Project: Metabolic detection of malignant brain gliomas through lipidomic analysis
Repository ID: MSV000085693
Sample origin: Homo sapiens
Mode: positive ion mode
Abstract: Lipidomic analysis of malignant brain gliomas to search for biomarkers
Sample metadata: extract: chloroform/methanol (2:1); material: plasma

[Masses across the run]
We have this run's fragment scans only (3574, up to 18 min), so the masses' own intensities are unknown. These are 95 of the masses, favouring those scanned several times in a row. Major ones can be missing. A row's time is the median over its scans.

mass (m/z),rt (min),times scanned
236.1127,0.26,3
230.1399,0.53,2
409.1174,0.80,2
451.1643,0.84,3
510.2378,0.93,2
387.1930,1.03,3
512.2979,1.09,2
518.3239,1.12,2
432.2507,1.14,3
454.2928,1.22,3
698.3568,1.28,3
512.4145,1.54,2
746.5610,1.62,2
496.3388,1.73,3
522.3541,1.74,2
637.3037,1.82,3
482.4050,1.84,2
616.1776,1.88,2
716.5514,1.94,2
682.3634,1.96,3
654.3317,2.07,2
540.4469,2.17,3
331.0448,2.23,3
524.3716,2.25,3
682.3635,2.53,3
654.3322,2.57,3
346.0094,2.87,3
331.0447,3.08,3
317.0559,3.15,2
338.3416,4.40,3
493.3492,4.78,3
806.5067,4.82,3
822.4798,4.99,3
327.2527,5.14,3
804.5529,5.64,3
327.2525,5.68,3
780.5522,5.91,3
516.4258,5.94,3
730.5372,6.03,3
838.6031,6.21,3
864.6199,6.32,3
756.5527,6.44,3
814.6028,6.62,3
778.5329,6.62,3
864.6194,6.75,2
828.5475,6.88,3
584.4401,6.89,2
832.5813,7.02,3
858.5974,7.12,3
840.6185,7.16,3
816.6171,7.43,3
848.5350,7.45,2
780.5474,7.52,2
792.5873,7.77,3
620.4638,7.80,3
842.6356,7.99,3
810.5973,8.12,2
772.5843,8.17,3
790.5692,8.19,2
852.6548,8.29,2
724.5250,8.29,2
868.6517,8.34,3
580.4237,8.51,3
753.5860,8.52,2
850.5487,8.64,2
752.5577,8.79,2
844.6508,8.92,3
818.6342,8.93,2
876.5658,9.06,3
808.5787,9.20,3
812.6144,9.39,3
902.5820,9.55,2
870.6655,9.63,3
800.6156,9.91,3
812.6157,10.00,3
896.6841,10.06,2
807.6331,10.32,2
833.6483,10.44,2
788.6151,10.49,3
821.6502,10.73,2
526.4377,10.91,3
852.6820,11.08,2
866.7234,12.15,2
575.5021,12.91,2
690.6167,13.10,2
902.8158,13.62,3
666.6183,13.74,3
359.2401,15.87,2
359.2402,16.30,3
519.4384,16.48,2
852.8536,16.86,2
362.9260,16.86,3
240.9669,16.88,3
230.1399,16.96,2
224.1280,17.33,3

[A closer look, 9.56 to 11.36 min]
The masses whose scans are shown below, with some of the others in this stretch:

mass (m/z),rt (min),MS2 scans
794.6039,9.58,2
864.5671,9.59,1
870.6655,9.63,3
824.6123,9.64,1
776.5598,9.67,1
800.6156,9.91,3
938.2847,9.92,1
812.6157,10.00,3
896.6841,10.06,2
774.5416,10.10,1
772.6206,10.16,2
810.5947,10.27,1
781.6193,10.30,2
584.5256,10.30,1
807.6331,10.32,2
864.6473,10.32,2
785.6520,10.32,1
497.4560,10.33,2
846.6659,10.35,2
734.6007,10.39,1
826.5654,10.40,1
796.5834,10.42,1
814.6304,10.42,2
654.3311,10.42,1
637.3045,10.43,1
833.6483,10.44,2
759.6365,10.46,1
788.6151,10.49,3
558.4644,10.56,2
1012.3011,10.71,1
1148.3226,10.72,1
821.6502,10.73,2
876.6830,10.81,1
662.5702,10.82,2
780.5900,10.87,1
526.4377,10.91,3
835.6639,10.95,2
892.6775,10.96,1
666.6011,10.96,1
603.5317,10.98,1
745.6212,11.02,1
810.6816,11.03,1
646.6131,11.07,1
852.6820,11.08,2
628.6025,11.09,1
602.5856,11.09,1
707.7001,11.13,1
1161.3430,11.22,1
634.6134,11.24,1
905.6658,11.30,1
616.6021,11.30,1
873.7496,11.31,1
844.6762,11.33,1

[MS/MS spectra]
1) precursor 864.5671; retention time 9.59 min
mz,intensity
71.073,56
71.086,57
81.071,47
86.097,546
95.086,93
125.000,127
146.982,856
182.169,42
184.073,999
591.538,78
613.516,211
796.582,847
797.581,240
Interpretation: Ion formula probably C46H84NNaO10P+. Another ion of the same compound would help confirm this. Confidence 0.65.
Peak assignments: 146.982: C2H5NaO4P+; 95.086: C7H11+; 86.097: C5H12N+; 81.071: C6H9+; 71.086: C5H11+

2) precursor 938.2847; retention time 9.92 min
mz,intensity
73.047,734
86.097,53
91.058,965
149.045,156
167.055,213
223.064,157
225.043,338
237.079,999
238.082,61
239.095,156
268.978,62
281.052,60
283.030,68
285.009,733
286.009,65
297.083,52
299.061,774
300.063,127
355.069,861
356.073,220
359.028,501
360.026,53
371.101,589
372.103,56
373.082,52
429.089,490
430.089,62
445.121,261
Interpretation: Likely siloxane background ion. Confidence 0.95.

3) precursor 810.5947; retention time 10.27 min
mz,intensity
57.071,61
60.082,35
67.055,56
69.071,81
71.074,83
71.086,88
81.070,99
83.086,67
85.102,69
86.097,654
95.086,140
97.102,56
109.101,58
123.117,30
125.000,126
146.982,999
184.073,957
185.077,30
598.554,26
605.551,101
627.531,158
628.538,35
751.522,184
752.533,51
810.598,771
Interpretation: Ion formula probably C46H85NO8P+. This scan alone may not settle the call. Confidence 0.81.
Peak assignments: 810.598: C46H85NO8P+ precursor; 605.551: C39H73O4+; 184.073: C5H15NO4P+; 125.000: C2H6O4P+; 109.101: C8H13+; 97.102: C7H13+; 95.086: C7H11+; 86.097: C5H12N+; 85.102: C6H13+; 83.086: C6H11+; 81.070: C6H9+; 71.086: C5H11+; 69.071: C5H9+; 67.055: C5H7+; 57.071: C4H9+

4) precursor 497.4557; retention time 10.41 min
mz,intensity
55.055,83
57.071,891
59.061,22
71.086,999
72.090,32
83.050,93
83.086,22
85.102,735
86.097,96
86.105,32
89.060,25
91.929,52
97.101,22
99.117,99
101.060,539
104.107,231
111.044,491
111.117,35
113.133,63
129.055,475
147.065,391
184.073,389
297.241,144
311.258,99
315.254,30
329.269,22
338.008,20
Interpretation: Fragments with one fitting formula: 113.133 C8H17+, 104.107 C5H14NO+, 99.117 C7H15+, 86.097 C5H12N+, 85.102 C6H13+, 71.086 C5H11+, 57.071 C4H9+, 55.055 C4H7+.

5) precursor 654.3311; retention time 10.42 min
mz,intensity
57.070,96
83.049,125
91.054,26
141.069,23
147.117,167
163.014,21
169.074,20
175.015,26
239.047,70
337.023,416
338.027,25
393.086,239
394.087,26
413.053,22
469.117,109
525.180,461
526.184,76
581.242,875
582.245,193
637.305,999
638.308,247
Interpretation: Tentatively CC(C)(C)c1ccc(OP2(=O)OCC3(CO2)COP(=O)(Oc2ccc(C(C)(C)C)cc2C(C)(C)C)OC3)c(C(C)(C)C)c1 (C33H50O8P2, [M+NH4]+). Confidence 0.65.
Peak assignments: 637.305: C33H51O8P2+ (loss of NH3); 581.242: C29H43O8P2+ (loss of C4H11N); 525.180: C25H35O8P2+; 469.117: C21H27O8P2+; 393.086: C15H23O8P2+; 147.117: C11H15+; 83.049: C5H7O+; 57.070: C4H9+
Possible structures for C33H50O8P2 [M+NH4]+ (probability): 65% CC(C)(C)c1ccc(OP2(=O)OCC3(CO2)COP(=O)(Oc2ccc(C(C)(C)C)cc2C(C)(C)C)OC3)c(C(C)(C)C)c1; 35% something else

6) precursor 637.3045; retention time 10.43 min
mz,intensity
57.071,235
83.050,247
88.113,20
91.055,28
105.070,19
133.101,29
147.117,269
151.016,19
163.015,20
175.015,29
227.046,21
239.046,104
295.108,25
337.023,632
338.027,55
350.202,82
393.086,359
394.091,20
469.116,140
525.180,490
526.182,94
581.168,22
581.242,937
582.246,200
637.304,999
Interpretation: Comes out with scan 5, and together they fit one molecule, C33H50O8P2, as [M+NH4]+ there and [M+H]+ here. So this ion is probably C33H51O8P2+.
Peak assignments: 637.304: C33H51O8P2+ precursor; 581.242: C29H43O8P2+ (loss of C4H8); 525.180: C25H35O8P2+; 469.116: C21H27O8P2+; 393.086: C15H23O8P2+; 147.117: C11H15+; 83.050: C5H7O+; 57.071: C4H9+

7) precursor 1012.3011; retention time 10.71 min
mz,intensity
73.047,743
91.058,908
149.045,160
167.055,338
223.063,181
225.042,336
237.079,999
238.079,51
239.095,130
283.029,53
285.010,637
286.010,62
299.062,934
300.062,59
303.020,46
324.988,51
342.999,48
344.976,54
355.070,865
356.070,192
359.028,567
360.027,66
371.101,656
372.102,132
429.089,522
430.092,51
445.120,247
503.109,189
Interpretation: Likely siloxane background ion. Confidence 0.95.

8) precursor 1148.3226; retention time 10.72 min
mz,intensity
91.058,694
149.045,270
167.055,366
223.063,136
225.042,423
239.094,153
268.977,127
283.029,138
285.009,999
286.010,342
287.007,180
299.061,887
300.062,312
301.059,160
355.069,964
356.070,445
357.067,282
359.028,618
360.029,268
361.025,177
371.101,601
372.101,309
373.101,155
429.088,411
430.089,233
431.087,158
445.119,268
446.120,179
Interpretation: Likely siloxane background ion. Confidence 0.95.

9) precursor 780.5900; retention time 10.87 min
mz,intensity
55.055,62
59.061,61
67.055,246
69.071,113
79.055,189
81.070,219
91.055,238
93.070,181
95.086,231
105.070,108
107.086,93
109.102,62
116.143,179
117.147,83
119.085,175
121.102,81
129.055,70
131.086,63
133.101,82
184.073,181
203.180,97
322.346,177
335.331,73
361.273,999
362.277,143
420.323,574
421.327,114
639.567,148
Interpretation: Composition C45H83NO7P+; not identified further. Confidence 1.00.
Peak assignments: 420.323: C22H47NO4P+; 361.273: C23H37O3+; 335.331: C23H43O+; 322.346: C22H44N+; 203.180: C15H23+; 184.073: C5H15NO4P+; 133.101: C10H13+; 131.086: C10H11+; 129.055: C6H9O3+; 121.102: C9H13+; 119.085: C9H11+; 116.143: C7H18N+; 109.102: C8H13+; 107.086: C8H11+; 105.070: C8H9+; 95.086: C7H11+; 93.070: C7H9+; 91.055: C7H7+; 81.070: C6H9+; 79.055: C6H7+; 69.071: C5H9+; 67.055: C5H7+; 55.055: C4H7+

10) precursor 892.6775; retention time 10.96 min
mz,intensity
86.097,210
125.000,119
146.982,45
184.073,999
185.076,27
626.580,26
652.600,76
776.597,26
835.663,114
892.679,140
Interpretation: Lipid PC 44:5 (C52H94NO8P, [M+H]+); chains and positions are not fixed. Confidence 0.91.
Peak assignments: 892.679: C52H95NO8P+ precursor; 835.663: C50H92O7P+ (loss of C2H3NO); 184.073: C5H15NO4P+; 125.000: C2H6O4P+; 86.097: C5H12N+

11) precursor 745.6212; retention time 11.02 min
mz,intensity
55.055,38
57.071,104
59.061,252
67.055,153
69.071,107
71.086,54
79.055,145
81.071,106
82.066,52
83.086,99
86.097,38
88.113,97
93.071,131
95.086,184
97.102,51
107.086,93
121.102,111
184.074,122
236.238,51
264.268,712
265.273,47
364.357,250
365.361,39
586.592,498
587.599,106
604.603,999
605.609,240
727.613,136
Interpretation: Composition C42H86N2O6P+; not identified further. Confidence 0.98.
Peak assignments: 727.613: C42H84N2O5P+ (loss of H2O); 604.603: C40H78NO2+; 586.592: C40H76NO+; 364.357: C24H46NO+; 264.268: C18H34N+; 236.238: C16H30N+; 184.074: C5H15NO4P+; 121.102: C9H13+; 107.086: C8H11+; 97.102: C7H13+; 95.086: C7H11+; 93.071: C7H9+; 88.113: C5H14N+; 83.086: C6H11+; 82.066: C5H8N+; 81.071: C6H9+; 79.055: C6H7+; 71.086: C5H11+; 69.071: C5H9+; 67.055: C5H7+; 59.061: C2H7N2+; 57.071: C4H9+

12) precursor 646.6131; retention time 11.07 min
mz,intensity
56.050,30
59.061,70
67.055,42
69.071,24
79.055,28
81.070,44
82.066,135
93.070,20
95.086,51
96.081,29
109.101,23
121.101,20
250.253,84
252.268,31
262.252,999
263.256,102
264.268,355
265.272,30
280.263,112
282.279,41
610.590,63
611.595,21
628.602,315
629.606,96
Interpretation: Level 3: Cer 42:3;O2 | C42H79NO3 | [M+H]+.
Peak assignments: 628.602: C42H78NO2+ (loss of H2O); 610.590: C42H76NO+ (loss of 2 H2O); 282.279: C18H36NO+; 280.263: C18H34NO+; 264.268: C18H34N+; 262.252: C18H32N+; 250.253: C17H32N+; 95.086: C7H11+; 82.066: C5H8N+; 81.070: C6H9+; 67.055: C5H7+

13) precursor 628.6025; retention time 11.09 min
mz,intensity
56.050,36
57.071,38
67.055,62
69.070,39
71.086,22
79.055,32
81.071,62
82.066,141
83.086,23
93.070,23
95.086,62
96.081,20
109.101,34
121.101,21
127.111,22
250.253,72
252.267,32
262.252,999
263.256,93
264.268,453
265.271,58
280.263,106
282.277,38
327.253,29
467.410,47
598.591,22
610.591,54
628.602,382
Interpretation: Comes out with scan 12, and the two masses fit one molecule, C42H79NO3, as [M+H]+ there and [M+H-H2O]+ here. The ion is then C42H78NO2+.
Peak assignments: 628.602: C42H78NO2+ precursor; 610.591: C42H76NO+ (loss of H2O); 280.263: C18H34NO+; 264.268: C18H34N+; 262.252: C18H32N+; 250.253: C17H32N+; 95.086: C7H11+; 82.066: C5H8N+; 81.071: C6H9+; 67.055: C5H7+

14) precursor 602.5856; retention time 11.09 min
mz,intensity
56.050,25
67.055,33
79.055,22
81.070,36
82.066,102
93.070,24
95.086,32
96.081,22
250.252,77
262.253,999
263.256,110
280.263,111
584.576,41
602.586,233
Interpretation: Composition C40H76NO2+; not identified further. Confidence 1.00.
Peak assignments: 602.586: C40H76NO2+ precursor; 584.576: C40H74NO+ (loss of H2O); 280.263: C18H34NO+; 262.253: C18H32N+; 250.252: C17H32N+; 82.066: C5H8N+

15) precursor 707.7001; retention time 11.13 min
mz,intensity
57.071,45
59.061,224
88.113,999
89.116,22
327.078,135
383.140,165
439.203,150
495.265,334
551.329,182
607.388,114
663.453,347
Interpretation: Fragments with one fitting formula: 88.113 C5H14N+, 59.061 C2H7N2+.

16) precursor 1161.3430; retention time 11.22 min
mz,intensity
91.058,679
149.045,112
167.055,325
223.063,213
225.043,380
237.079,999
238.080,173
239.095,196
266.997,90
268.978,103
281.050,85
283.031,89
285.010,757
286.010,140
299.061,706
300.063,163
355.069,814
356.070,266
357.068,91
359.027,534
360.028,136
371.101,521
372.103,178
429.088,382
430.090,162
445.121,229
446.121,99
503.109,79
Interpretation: Likely siloxane background ion. Confidence 0.95.

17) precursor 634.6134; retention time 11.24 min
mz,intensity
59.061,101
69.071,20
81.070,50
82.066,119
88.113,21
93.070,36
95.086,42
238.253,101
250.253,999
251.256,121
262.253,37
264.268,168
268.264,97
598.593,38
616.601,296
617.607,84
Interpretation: Ion C41H80NO3+, likely [M+H]+ of C41H79NO3; structure open. Confidence 0.94.
Peak assignments: 616.601: C41H78NO2+ (loss of H2O); 268.264: C17H34NO+; 264.268: C18H34N+; 250.253: C17H32N+; 238.253: C16H32N+; 95.086: C7H11+; 82.066: C5H8N+; 81.070: C6H9+

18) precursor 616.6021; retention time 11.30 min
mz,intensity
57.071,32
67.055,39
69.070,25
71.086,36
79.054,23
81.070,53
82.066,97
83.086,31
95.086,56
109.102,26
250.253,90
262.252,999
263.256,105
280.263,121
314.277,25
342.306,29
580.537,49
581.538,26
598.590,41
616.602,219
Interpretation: Appears at about the same time as scan 17, and the two masses fit one molecule, C41H79NO3, as [M+H]+ there and [M+H-H2O]+ here. So this ion is probably C41H78NO2+.
Peak assignments: 616.602: C41H78NO2+ precursor; 598.590: C41H76NO+ (loss of H2O); 280.263: C18H34NO+; 262.252: C18H32N+; 250.253: C17H32N+; 95.086: C7H11+; 82.066: C5H8N+; 81.070: C6H9+

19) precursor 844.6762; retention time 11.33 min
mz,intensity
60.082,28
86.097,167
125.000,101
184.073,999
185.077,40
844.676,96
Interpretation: Fragments are those of a phosphatidylcholine. Mass fits PC 40:1, C48H94NO8P, as [M+H]+.
Peak assignments: 844.676: C48H95NO8P+ precursor; 184.073: C5H15NO4P+; 125.000: C2H6O4P+; 86.097: C5H12N+

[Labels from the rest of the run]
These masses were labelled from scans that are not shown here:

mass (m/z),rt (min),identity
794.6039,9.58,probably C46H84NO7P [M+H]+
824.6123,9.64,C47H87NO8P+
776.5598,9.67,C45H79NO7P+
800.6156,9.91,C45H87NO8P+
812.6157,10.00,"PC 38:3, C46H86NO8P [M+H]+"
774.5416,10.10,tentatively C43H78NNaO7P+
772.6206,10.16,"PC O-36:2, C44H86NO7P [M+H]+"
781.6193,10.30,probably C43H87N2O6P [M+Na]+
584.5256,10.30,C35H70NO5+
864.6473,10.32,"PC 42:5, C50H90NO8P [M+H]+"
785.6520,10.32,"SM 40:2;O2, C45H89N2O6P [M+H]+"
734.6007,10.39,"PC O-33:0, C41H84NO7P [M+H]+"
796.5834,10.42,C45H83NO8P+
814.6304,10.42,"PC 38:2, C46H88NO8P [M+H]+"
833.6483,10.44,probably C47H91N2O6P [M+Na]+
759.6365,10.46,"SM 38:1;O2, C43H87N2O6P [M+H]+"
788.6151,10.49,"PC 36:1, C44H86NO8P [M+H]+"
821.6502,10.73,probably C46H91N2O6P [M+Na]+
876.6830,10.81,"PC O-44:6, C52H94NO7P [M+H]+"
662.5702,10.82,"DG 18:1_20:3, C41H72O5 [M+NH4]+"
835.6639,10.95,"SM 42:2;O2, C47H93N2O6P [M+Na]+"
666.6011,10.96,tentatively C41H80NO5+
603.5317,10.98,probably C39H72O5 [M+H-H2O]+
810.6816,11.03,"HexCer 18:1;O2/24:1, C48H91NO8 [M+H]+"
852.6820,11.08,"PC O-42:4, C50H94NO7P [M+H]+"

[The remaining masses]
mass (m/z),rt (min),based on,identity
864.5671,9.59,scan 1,tentatively C46H84NNaO10P+
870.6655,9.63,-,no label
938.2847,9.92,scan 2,probably a siloxane background ion
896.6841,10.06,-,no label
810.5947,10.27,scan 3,tentatively C46H85NO8P+
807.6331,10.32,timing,probably [M+Na]+ of the molecule that gives 785.6520 (SM 40:2;O2)
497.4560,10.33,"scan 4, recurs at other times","no label (perhaps background, or a peak's tail)"
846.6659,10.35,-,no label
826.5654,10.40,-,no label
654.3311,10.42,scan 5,"tentatively CC(C)(C)c1ccc(OP2(=O)OCC3(CO2)COP(=O)(Oc2ccc(C(C)(C)C)cc2C(C)(C)C)OC3)c(C(C)(C)C)c1, C33H50O8P2 [M+NH4]+, usually a lab contaminant"
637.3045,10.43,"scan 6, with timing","probably [M+H]+ of the molecule that gives 654.3311 (C33H50O8P2), usually a lab contaminant"
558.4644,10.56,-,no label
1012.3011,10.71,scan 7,probably a siloxane background ion
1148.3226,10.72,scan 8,probably a siloxane background ion
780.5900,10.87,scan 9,C45H83NO7P+
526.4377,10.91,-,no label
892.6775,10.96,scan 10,"PC 44:5, C52H94NO8P [M+H]+"
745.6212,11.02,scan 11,C42H86N2O6P+
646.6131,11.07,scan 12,"Cer 42:3;O2, C42H79NO3 [M+H]+"
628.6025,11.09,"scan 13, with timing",probably [M+H-H2O]+ of the molecule that gives 646.6131 (Cer 42:3;O2)
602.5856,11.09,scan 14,C40H76NO2+
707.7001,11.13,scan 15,no label
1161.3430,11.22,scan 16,probably a siloxane background ion
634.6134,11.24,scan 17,probably C41H79NO3 [M+H]+
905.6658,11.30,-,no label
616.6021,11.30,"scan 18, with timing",probably [M+H-H2O]+ of the molecule that gives 634.6134 (C41H79NO3)
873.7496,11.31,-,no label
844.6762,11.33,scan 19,"PC 40:1, C48H94NO8P [M+H]+"

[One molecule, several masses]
- At 10.32 min, 2 masses probably come from one molecule, SM 40:2;O2 (C45H89N2O6P): 785.6520 [M+H]+ and 807.6331 [M+Na]+.
- At 10.42 min, 2 masses probably come from one molecule, tentatively CC(C)(C)c1ccc(OP2(=O)OCC3(CO2)COP(=O)(Oc2ccc(C(C)(C)C)cc2C(C)(C)C)OC3)c(C(C)(C)C)c1 (C33H50O8P2), usually a lab contaminant: 654.3311 [M+NH4]+ and 637.3045 [M+H]+.
- At 11.07 min, 2 masses probably come from one molecule, Cer 42:3;O2 (C42H79NO3): 646.6131 [M+H]+ and 628.6025 [M+H-H2O]+.
- At 11.24 min, 2 masses probably come from one molecule, C41H79NO3: 634.6134 [M+H]+ and 616.6021 [M+H-H2O]+.